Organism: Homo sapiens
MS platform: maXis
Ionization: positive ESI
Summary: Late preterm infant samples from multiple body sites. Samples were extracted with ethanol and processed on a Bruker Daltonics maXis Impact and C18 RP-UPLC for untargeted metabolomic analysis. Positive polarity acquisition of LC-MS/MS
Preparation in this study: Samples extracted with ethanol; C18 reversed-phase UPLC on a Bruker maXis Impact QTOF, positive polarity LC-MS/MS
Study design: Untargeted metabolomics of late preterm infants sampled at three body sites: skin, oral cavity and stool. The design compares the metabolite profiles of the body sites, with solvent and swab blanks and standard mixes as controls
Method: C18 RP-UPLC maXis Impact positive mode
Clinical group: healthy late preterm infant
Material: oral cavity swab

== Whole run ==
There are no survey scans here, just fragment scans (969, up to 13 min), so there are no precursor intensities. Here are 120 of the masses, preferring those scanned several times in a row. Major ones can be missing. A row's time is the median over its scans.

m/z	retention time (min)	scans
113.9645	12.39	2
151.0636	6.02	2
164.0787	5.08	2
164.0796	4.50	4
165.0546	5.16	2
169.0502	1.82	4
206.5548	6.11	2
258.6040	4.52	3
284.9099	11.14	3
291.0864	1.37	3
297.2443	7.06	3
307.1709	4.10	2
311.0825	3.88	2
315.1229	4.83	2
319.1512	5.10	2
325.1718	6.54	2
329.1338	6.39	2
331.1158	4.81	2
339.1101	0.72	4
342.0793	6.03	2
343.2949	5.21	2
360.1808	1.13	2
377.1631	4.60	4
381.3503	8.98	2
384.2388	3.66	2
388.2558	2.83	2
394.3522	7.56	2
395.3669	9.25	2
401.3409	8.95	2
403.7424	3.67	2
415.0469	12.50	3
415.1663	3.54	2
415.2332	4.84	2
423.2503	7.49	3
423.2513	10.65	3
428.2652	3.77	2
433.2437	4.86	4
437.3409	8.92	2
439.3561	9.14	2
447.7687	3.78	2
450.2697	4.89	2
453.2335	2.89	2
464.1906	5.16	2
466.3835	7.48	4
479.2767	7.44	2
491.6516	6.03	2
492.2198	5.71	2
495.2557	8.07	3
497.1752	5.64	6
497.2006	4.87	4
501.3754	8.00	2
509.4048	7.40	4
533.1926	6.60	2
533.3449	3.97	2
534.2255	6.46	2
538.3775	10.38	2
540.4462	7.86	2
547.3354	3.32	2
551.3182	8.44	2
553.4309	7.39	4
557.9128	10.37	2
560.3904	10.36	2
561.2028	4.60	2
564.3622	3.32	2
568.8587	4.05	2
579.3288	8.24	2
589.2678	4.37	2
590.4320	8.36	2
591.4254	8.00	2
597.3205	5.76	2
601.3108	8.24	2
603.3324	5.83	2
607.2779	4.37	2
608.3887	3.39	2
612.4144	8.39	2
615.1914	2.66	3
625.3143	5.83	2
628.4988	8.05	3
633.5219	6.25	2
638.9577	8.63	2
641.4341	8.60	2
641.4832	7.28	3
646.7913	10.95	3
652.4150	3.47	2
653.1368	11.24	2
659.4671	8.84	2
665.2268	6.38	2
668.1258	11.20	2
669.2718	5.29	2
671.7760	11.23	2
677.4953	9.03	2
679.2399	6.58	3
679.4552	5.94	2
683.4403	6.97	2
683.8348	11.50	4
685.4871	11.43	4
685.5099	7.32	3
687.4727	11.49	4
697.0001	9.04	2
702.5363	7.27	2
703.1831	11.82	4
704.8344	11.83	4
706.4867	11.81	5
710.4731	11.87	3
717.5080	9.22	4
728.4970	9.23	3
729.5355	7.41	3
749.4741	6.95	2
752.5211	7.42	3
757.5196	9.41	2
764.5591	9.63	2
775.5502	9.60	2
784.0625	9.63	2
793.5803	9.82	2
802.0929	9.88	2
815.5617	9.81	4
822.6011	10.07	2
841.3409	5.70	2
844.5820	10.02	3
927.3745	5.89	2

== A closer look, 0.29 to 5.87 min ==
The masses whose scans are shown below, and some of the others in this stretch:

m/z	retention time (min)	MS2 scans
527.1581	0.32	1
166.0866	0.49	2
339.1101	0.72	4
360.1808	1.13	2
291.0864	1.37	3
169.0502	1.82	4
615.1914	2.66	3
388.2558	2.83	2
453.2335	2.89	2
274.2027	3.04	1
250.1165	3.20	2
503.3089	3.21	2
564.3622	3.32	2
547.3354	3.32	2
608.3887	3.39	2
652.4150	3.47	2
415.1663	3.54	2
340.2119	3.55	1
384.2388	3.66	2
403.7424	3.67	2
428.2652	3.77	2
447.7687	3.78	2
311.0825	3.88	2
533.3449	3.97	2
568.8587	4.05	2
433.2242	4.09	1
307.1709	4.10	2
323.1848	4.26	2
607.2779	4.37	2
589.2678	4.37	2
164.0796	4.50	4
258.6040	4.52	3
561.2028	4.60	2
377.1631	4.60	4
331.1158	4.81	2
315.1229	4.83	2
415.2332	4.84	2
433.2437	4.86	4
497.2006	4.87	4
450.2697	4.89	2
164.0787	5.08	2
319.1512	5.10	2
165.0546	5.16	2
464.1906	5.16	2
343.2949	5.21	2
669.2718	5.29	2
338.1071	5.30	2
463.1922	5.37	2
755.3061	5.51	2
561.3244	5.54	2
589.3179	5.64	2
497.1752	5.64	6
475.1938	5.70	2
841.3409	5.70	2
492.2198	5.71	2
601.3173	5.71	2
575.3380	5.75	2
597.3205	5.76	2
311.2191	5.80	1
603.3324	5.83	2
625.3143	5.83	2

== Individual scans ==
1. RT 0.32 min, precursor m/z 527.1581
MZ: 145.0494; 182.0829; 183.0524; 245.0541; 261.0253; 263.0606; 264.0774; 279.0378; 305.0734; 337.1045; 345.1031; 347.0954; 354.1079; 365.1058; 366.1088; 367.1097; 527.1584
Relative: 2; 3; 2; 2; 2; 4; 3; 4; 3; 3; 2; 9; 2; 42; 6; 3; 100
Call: C18H32NaO16+; most likely C18H32O16 as [M+Na]+. No structure assigned. Class: Organooxygen compounds.
Fragment ions:
- m/z 527.1584 C18H32NaO16+ (precursor)
- m/z 365.1058 C12H22NaO11+
- m/z 347.0954 C12H20NaO10+
- m/z 345.1031 C11H21O12+
- m/z 305.0734 C8H17O12+
- m/z 279.0378 C9H11O10+
- m/z 263.0606 C6H15O11+
- m/z 245.0541 C6H13O10+
- m/z 183.0524 C5H11O7+
Structure candidates for C18H32O16 [M+Na]+, most likely first:
- Melezitose, OCC1OC(OC2C(O)C(CO)OC2(CO)OC2OC(CO)C(O)C(O)C2O)C(O)C(O)C1O 27%
- 3-beta-Gentiobiosylglucose, OCC1OC(OCC2OC(OC3C(O)C(O)OC(CO)C3O)C(O)C(O)C2O)C(O)C(O)C1O 3%
- something else 70%

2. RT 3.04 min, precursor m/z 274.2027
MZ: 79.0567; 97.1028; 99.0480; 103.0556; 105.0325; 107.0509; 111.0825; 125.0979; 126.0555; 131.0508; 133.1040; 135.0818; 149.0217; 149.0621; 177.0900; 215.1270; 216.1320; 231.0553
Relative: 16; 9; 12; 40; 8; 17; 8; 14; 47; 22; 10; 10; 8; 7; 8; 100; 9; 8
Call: C14H28NO4+; most likely C14H28NO4 as [M]+. No structure assigned.
Fragment ions:
- m/z 215.1270 C11H19O4+ (C3H9N lost)
- m/z 149.0621 C9H9O2+
- m/z 135.0818 C9H11O+
- m/z 131.0508 C9H7O+
- m/z 126.0555 C6H8NO2+
- m/z 125.0979 C8H13O+
- m/z 111.0825 C7H11O+
- m/z 107.0509 C7H7O+
- m/z 105.0325 C7H5O+
- m/z 103.0556 C8H7+
- m/z 97.1028 C7H13+
Structure candidates for C14H28NO4 [M]+, most likely first:
- 2-(8-carboxyoctanoyloxy)ethyl-trimethylazanium, C[N+](C)(C)CCOC(=O)CCCCCCCC(=O)O (in silico) 20%
- something else 80%

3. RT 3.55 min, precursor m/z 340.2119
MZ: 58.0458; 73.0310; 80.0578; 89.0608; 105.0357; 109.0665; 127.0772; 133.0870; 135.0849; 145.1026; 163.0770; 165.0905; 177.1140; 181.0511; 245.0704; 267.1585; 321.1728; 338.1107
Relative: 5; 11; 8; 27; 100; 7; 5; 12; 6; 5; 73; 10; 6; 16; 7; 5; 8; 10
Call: Precursor ion composition C18H30NO5+; no structure assigned.
Fragment ions:
- m/z 267.1585 C15H23O4+ (C3H7NO lost)
- m/z 181.0511 C9H9O4+
- m/z 165.0905 C10H13O2+
- m/z 163.0770 C10H11O2+
- m/z 145.1026 C11H13+
- m/z 127.0772 C7H11O2+
- m/z 109.0665 C7H9O+
- m/z 105.0357 C7H5O+

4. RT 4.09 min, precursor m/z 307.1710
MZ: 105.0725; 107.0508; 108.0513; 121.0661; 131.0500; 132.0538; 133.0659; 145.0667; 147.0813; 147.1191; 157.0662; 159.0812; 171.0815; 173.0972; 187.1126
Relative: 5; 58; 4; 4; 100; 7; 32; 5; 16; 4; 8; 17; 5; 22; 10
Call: The ion is C21H23O2+.
Fragment ions:
- m/z 187.1126 C13H15O+
- m/z 173.0972 C12H13O+
- m/z 171.0815 C12H11O+
- m/z 159.0812 C11H11O+
- m/z 157.0662 C11H9O+
- m/z 147.1191 C11H15+
- m/z 147.0813 C10H11O+
- m/z 145.0667 C10H9O+
- m/z 133.0659 C9H9O+
- m/z 131.0500 C9H7O+
- m/z 121.0661 C8H9O+
- m/z 107.0508 C7H7O+

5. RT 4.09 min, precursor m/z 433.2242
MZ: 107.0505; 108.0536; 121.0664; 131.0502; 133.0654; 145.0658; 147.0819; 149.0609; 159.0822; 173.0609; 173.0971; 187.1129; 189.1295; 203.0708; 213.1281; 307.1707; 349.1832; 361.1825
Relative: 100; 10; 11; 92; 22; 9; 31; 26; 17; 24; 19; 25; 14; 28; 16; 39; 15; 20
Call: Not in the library, but it fragments like 2-[1,7-bis(4-hydroxyphenyl)heptan-3-yloxy]-6-(hydroxymethyl)oxane-3,4,5-triol (OCC1OC(OC(CCCCc2ccc(O)cc2)CCc2ccc(O)cc2)C(O)C(O)C1O) offset by -30.0106 = -CH2O. So [M+H]+ of C24H32O7. The formula is firmer than the structure.
Fragment ions:
- m/z 349.1832 C23H25O3+
- m/z 307.1707 C21H23O2+
- m/z 213.1281 C15H17O+
- m/z 203.0708 C12H11O3+
- m/z 189.1295 C13H17O+
- m/z 187.1129 C13H15O+
- m/z 173.0971 C12H13O+
- m/z 173.0609 C11H9O2+
- m/z 159.0822 C11H11O+
- m/z 149.0609 C9H9O2+
- m/z 147.0819 C10H11O+
- m/z 145.0658 C10H9O+
- m/z 133.0654 C9H9O+
- m/z 131.0502 C9H7O+
- m/z 121.0664 C8H9O+
- m/z 107.0505 C7H7O+

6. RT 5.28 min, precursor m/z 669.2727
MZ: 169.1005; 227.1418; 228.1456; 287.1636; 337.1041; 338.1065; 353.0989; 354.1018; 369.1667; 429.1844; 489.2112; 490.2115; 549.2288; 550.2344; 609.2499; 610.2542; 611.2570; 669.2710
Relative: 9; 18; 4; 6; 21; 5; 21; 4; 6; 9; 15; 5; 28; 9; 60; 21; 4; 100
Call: Tentative composition C30H46NaO15+.
Fragment ions:
- m/z 669.2710 C30H46NaO15+ (precursor)
- m/z 609.2499 C28H42NaO13+ (C2H4O2 lost)
- m/z 549.2288 C26H38NaO11+
- m/z 489.2112 C24H34NaO9+
- m/z 369.1667 C20H26NaO5+

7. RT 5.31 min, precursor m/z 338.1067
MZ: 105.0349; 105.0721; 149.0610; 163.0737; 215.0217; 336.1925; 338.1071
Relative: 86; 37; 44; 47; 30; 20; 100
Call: [M+Na]+ of C18H18O5; best candidate, uncertain: Diethylene glycol dibenzoate, O=C(OCCOCCOC(=O)c1ccccc1)c1ccccc1. The selected precursor is its M+1 isotope peak.

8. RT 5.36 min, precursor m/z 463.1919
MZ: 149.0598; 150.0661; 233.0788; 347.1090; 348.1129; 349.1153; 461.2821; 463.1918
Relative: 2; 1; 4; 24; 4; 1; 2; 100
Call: C22H32NaO9+; most likely C22H32O9 as [M+Na]+. No structure assigned.
Fragment ions:
- m/z 463.1918 C22H32NaO9+ (precursor)
- m/z 347.1090 C16H20NaO7+
- m/z 233.0788 C11H14NaO4+

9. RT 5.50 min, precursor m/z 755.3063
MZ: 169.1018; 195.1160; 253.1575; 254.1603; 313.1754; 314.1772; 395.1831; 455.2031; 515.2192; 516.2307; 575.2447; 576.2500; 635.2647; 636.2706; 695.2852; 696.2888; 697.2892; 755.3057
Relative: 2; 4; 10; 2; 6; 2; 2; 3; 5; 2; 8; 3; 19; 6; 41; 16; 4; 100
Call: Neutral losses: C2H4O2 to 695.2852, C6H12O6 to 575.2447. Formula: undetermined. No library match. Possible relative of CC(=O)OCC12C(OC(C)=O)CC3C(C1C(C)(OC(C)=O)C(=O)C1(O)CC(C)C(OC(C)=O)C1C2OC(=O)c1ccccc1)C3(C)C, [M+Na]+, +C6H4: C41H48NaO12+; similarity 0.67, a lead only.

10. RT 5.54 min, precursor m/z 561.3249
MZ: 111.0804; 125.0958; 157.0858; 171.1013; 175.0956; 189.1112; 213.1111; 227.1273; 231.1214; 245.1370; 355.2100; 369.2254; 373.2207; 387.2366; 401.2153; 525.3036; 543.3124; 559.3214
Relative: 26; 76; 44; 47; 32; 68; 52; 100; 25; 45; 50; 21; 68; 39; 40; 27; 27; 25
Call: Tentative composition C28H49O11+.
Fragment ions:
- m/z 525.3036 C28H45O9+ (2 H2O lost)
- m/z 401.2153 C20H33O8+
- m/z 387.2366 C20H35O7+
- m/z 373.2207 C19H33O7+
- m/z 369.2254 C20H33O6+
- m/z 355.2100 C19H31O6+
- m/z 245.1370 C12H21O5+
- m/z 231.1214 C11H19O5+
- m/z 227.1273 C12H19O4+
- m/z 213.1111 C11H17O4+
- m/z 189.1112 C9H17O4+
- m/z 175.0956 C8H15O4+
- m/z 171.1013 C9H15O3+
- m/z 157.0858 C8H13O3+
- m/z 125.0958 C8H13O+
- m/z 111.0804 C7H11O+

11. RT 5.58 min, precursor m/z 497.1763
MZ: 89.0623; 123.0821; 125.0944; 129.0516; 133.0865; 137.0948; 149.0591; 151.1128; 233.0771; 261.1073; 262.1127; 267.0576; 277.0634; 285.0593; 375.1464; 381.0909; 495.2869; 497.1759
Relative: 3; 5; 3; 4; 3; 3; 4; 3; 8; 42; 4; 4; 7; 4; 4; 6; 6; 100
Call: The ion is C25H30NaO9+. A better scan would help confirm this.

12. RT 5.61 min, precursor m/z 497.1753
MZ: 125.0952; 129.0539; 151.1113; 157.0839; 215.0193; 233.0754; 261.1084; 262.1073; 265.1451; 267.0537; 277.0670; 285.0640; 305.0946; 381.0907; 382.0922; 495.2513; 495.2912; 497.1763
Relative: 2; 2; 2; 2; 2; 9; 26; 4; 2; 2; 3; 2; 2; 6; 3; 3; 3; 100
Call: Tentative composition C25H30NaO9+. A better scan would help confirm this.
Fragment ions:
- m/z 497.1763 C25H30NaO9+ (precursor)
- m/z 285.0640 C12H13O8+
- m/z 277.0670 C12H14NaO6+
- m/z 267.0537 C12H11O7+
- m/z 261.1084 C13H18NaO4+
- m/z 157.0839 C6H14NaO3+

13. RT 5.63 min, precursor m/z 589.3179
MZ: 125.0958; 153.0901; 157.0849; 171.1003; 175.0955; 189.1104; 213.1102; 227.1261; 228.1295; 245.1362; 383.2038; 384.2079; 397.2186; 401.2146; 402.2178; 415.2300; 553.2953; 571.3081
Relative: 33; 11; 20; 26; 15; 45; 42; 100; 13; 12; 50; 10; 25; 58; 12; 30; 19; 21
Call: Tentative composition C29H49O12+. Another ion of the same compound would help confirm this.

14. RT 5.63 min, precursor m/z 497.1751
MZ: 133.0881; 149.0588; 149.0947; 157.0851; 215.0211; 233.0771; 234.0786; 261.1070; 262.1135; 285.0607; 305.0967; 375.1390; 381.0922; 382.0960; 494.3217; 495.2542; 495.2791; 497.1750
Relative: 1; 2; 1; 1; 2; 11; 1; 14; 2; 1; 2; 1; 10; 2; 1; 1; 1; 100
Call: C25H30NaO9+; most likely C25H30O9 as [M+Na]+. No structure assigned. Class: Benzene and substituted derivatives. A better scan would help confirm this.
Fragment ions:
- m/z 497.1750 C25H30NaO9+ (precursor)
- m/z 381.0922 C19H18NaO7+
- m/z 375.1390 C18H24NaO7+
- m/z 233.0771 C11H14NaO4+
- m/z 215.0211 C8H7O7+
- m/z 149.0947 C8H14NaO+
- m/z 133.0881 C6H13O3+

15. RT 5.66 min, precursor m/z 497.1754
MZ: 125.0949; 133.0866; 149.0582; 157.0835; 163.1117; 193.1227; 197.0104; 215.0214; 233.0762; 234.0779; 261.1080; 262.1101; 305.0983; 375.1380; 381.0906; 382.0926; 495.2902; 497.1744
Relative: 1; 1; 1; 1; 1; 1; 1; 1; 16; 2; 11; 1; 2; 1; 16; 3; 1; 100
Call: C25H30NaO9+; most likely C25H30O9 as [M+Na]+. No structure assigned.

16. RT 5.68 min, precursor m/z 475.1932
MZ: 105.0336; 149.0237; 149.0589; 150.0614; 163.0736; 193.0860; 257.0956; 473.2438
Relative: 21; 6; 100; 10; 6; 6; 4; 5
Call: Elutes with scan 14, and the two masses fit one molecule, C25H30O9, as [M+Na]+ there and [M+H]+ here. The ion is then C25H31O9+.
Fragment ions:
- m/z 257.0956 C19H13O+
- m/z 193.0860 C11H13O3+
- m/z 149.0589 C9H9O2+
- m/z 149.0237 C8H5O3+
- m/z 105.0336 C7H5O+

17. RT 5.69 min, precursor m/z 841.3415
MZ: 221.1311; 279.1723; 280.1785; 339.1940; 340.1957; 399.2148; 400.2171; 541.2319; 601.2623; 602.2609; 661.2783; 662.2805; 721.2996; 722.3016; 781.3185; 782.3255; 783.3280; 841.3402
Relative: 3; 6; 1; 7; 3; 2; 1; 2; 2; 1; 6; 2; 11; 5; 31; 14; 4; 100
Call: Neutral losses: C2H4O2 to 781.3185, C6H12O6 to 661.2783. Formula: undetermined. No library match.

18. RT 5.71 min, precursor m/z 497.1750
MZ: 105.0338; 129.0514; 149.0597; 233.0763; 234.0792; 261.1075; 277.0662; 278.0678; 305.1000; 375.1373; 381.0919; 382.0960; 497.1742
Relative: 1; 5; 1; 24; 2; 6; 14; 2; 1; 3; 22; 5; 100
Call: The ion is C25H30NaO9+. A better scan would help confirm this.

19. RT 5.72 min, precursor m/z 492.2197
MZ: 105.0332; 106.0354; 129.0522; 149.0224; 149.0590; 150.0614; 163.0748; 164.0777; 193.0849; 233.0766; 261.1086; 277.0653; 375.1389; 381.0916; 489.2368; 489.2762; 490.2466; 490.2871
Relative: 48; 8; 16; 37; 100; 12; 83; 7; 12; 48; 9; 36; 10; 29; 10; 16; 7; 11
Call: Elutes with scan 14, and together they fit one molecule, C25H30O9, as [M+Na]+ there and [M+NH4]+ here. The ion is then C25H34NO9+.
Fragment ions:
- m/z 193.0849 C11H13O3+
- m/z 163.0748 C10H11O2+
- m/z 149.0590 C9H9O2+
- m/z 149.0224 C8H5O3+
- m/z 105.0332 C7H5O+

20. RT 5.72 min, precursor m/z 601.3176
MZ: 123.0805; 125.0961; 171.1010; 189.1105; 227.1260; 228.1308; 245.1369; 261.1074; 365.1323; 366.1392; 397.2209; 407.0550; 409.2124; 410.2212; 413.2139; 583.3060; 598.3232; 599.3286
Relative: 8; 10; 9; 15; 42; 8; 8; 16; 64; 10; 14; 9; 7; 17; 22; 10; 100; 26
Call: Tentative composition C30H49O12+. A better scan would help confirm this. Some main peaks are unassigned, so the spectrum may be mixed.

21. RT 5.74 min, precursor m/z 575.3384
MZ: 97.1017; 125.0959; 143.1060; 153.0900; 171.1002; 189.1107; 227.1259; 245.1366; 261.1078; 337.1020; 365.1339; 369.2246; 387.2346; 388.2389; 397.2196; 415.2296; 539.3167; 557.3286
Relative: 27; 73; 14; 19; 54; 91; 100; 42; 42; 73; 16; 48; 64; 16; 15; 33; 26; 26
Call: Tentative composition C29H51O11+.

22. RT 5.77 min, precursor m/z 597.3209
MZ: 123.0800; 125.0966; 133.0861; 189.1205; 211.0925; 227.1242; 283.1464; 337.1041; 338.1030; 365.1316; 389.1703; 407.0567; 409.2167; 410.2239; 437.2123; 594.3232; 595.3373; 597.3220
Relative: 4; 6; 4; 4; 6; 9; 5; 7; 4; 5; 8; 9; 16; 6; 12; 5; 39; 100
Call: Tentative composition C29H50NaO11+. Another ion of the same compound would help confirm this.

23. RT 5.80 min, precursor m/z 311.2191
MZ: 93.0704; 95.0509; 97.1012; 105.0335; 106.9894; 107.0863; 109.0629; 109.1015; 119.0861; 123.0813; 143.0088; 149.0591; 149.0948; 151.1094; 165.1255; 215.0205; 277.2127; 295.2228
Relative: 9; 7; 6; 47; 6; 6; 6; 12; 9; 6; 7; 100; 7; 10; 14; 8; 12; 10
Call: C18H31O4+; most likely C18H30O4 as [M+H]+. No structure assigned.
Fragment ions:
- m/z 149.0591 C9H9O2+
- m/z 123.0813 C8H11O+
- m/z 119.0861 C9H11+
- m/z 109.1015 C8H13+
- m/z 107.0863 C8H11+
- m/z 105.0335 C7H5O+
- m/z 97.1012 C7H13+
- m/z 95.0509 C6H7O+
- m/z 93.0704 C7H9+

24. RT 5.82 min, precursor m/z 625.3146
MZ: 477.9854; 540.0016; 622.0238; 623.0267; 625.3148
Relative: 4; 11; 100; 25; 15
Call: Tentative composition C30H50NaO12+. A better scan would help confirm this. Some main peaks are unassigned, so the spectrum may be mixed.

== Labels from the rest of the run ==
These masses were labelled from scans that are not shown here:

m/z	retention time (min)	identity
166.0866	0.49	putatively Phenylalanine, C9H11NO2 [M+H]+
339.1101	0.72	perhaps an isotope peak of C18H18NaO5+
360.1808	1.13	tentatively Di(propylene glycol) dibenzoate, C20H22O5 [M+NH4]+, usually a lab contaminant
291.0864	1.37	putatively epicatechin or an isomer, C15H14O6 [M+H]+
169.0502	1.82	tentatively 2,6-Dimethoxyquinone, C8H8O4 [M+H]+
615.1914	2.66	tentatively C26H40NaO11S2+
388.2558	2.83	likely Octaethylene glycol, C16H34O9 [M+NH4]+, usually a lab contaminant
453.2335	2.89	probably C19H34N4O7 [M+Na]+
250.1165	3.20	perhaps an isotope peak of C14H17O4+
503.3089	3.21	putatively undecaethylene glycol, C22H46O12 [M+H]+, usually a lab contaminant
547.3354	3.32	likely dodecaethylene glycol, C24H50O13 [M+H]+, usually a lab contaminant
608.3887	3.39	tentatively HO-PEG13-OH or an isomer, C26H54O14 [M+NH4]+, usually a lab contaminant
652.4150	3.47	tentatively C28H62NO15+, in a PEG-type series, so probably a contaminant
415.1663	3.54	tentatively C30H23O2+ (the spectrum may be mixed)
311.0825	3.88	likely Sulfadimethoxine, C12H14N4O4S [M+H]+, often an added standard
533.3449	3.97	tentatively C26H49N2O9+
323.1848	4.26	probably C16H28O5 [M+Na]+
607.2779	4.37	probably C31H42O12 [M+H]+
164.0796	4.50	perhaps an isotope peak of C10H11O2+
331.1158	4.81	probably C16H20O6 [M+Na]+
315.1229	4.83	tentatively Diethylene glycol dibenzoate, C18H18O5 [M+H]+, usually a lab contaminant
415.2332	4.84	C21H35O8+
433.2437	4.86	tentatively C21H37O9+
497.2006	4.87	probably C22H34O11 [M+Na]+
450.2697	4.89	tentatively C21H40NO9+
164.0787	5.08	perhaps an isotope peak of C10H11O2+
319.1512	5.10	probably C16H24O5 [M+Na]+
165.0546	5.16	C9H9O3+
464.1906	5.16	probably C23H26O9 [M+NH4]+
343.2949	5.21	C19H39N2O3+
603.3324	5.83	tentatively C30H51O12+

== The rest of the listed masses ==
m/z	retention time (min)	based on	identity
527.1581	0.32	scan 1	probably C18H32O16 [M+Na]+
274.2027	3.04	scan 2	probably C14H28NO4 [M]+
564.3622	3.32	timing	probably [M+NH4]+ of the molecule that gives 547.3354 (likely dodecaethylene glycol), usually a lab contaminant
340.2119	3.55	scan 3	C18H30NO5+, in a PEG-type series, so probably a contaminant
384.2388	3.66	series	likely a PEG-type polymer or detergent, in a series 44.026 Da apart in neutral mass
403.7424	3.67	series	likely a PEG-type polymer or detergent, in a series 44.026 Da apart in neutral mass
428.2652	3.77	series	likely a PEG-type polymer or detergent, in a series 44.026 Da apart in neutral mass
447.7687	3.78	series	likely a PEG-type polymer or detergent, in a series 44.026 Da apart in neutral mass
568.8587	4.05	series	likely a PEG-type polymer or detergent, in a series 44.026 Da apart in neutral mass
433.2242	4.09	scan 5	probably C24H32O7 [M+H]+
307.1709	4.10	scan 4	C21H23O2+
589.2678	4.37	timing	probably [M+H-H2O]+ of the molecule that gives 607.2779 (C31H42O12)
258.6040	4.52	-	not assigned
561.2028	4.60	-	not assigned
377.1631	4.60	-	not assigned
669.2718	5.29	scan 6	tentatively C30H46NaO15+
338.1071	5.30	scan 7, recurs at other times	perhaps an isotope peak of C18H18NaO5+ (perhaps background, or a peak's tail)
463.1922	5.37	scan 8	probably C22H32O9 [M+Na]+
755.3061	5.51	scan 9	not assigned
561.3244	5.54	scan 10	tentatively C28H49O11+
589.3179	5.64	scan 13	tentatively C29H49O12+
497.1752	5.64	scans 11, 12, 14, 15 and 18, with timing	probably [M+Na]+ of the molecule that gives 475.1938 (C25H30O9)
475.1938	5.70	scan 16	probably C25H30O9 [M+H]+
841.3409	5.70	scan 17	not assigned
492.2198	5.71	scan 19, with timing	probably [M+NH4]+ of the molecule that gives 475.1938 (C25H30O9)
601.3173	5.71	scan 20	tentatively C30H49O12+ (the spectrum may be mixed)
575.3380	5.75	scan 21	tentatively C29H51O11+
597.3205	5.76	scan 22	tentatively C29H50NaO11+
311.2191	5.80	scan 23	probably C18H30O4 [M+H]+
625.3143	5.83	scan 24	tentatively C30H50NaO12+ (the spectrum may be mixed)

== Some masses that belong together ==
- At 3.32 min, 2 masses probably come from one molecule, likely dodecaethylene glycol (C24H50O13), usually a lab contaminant: 547.3354 [M+H]+ and 564.3622 [M+NH4]+.
- At 4.37 min, 2 masses probably come from one molecule, C31H42O12: 607.2779 [M+H]+ and 589.2678 [M+H-H2O]+.
- At 5.70 min, 3 masses probably come from one molecule, C25H30O9: 475.1938 [M+H]+, 497.1752 [M+Na]+ and 492.2198 [M+NH4]+.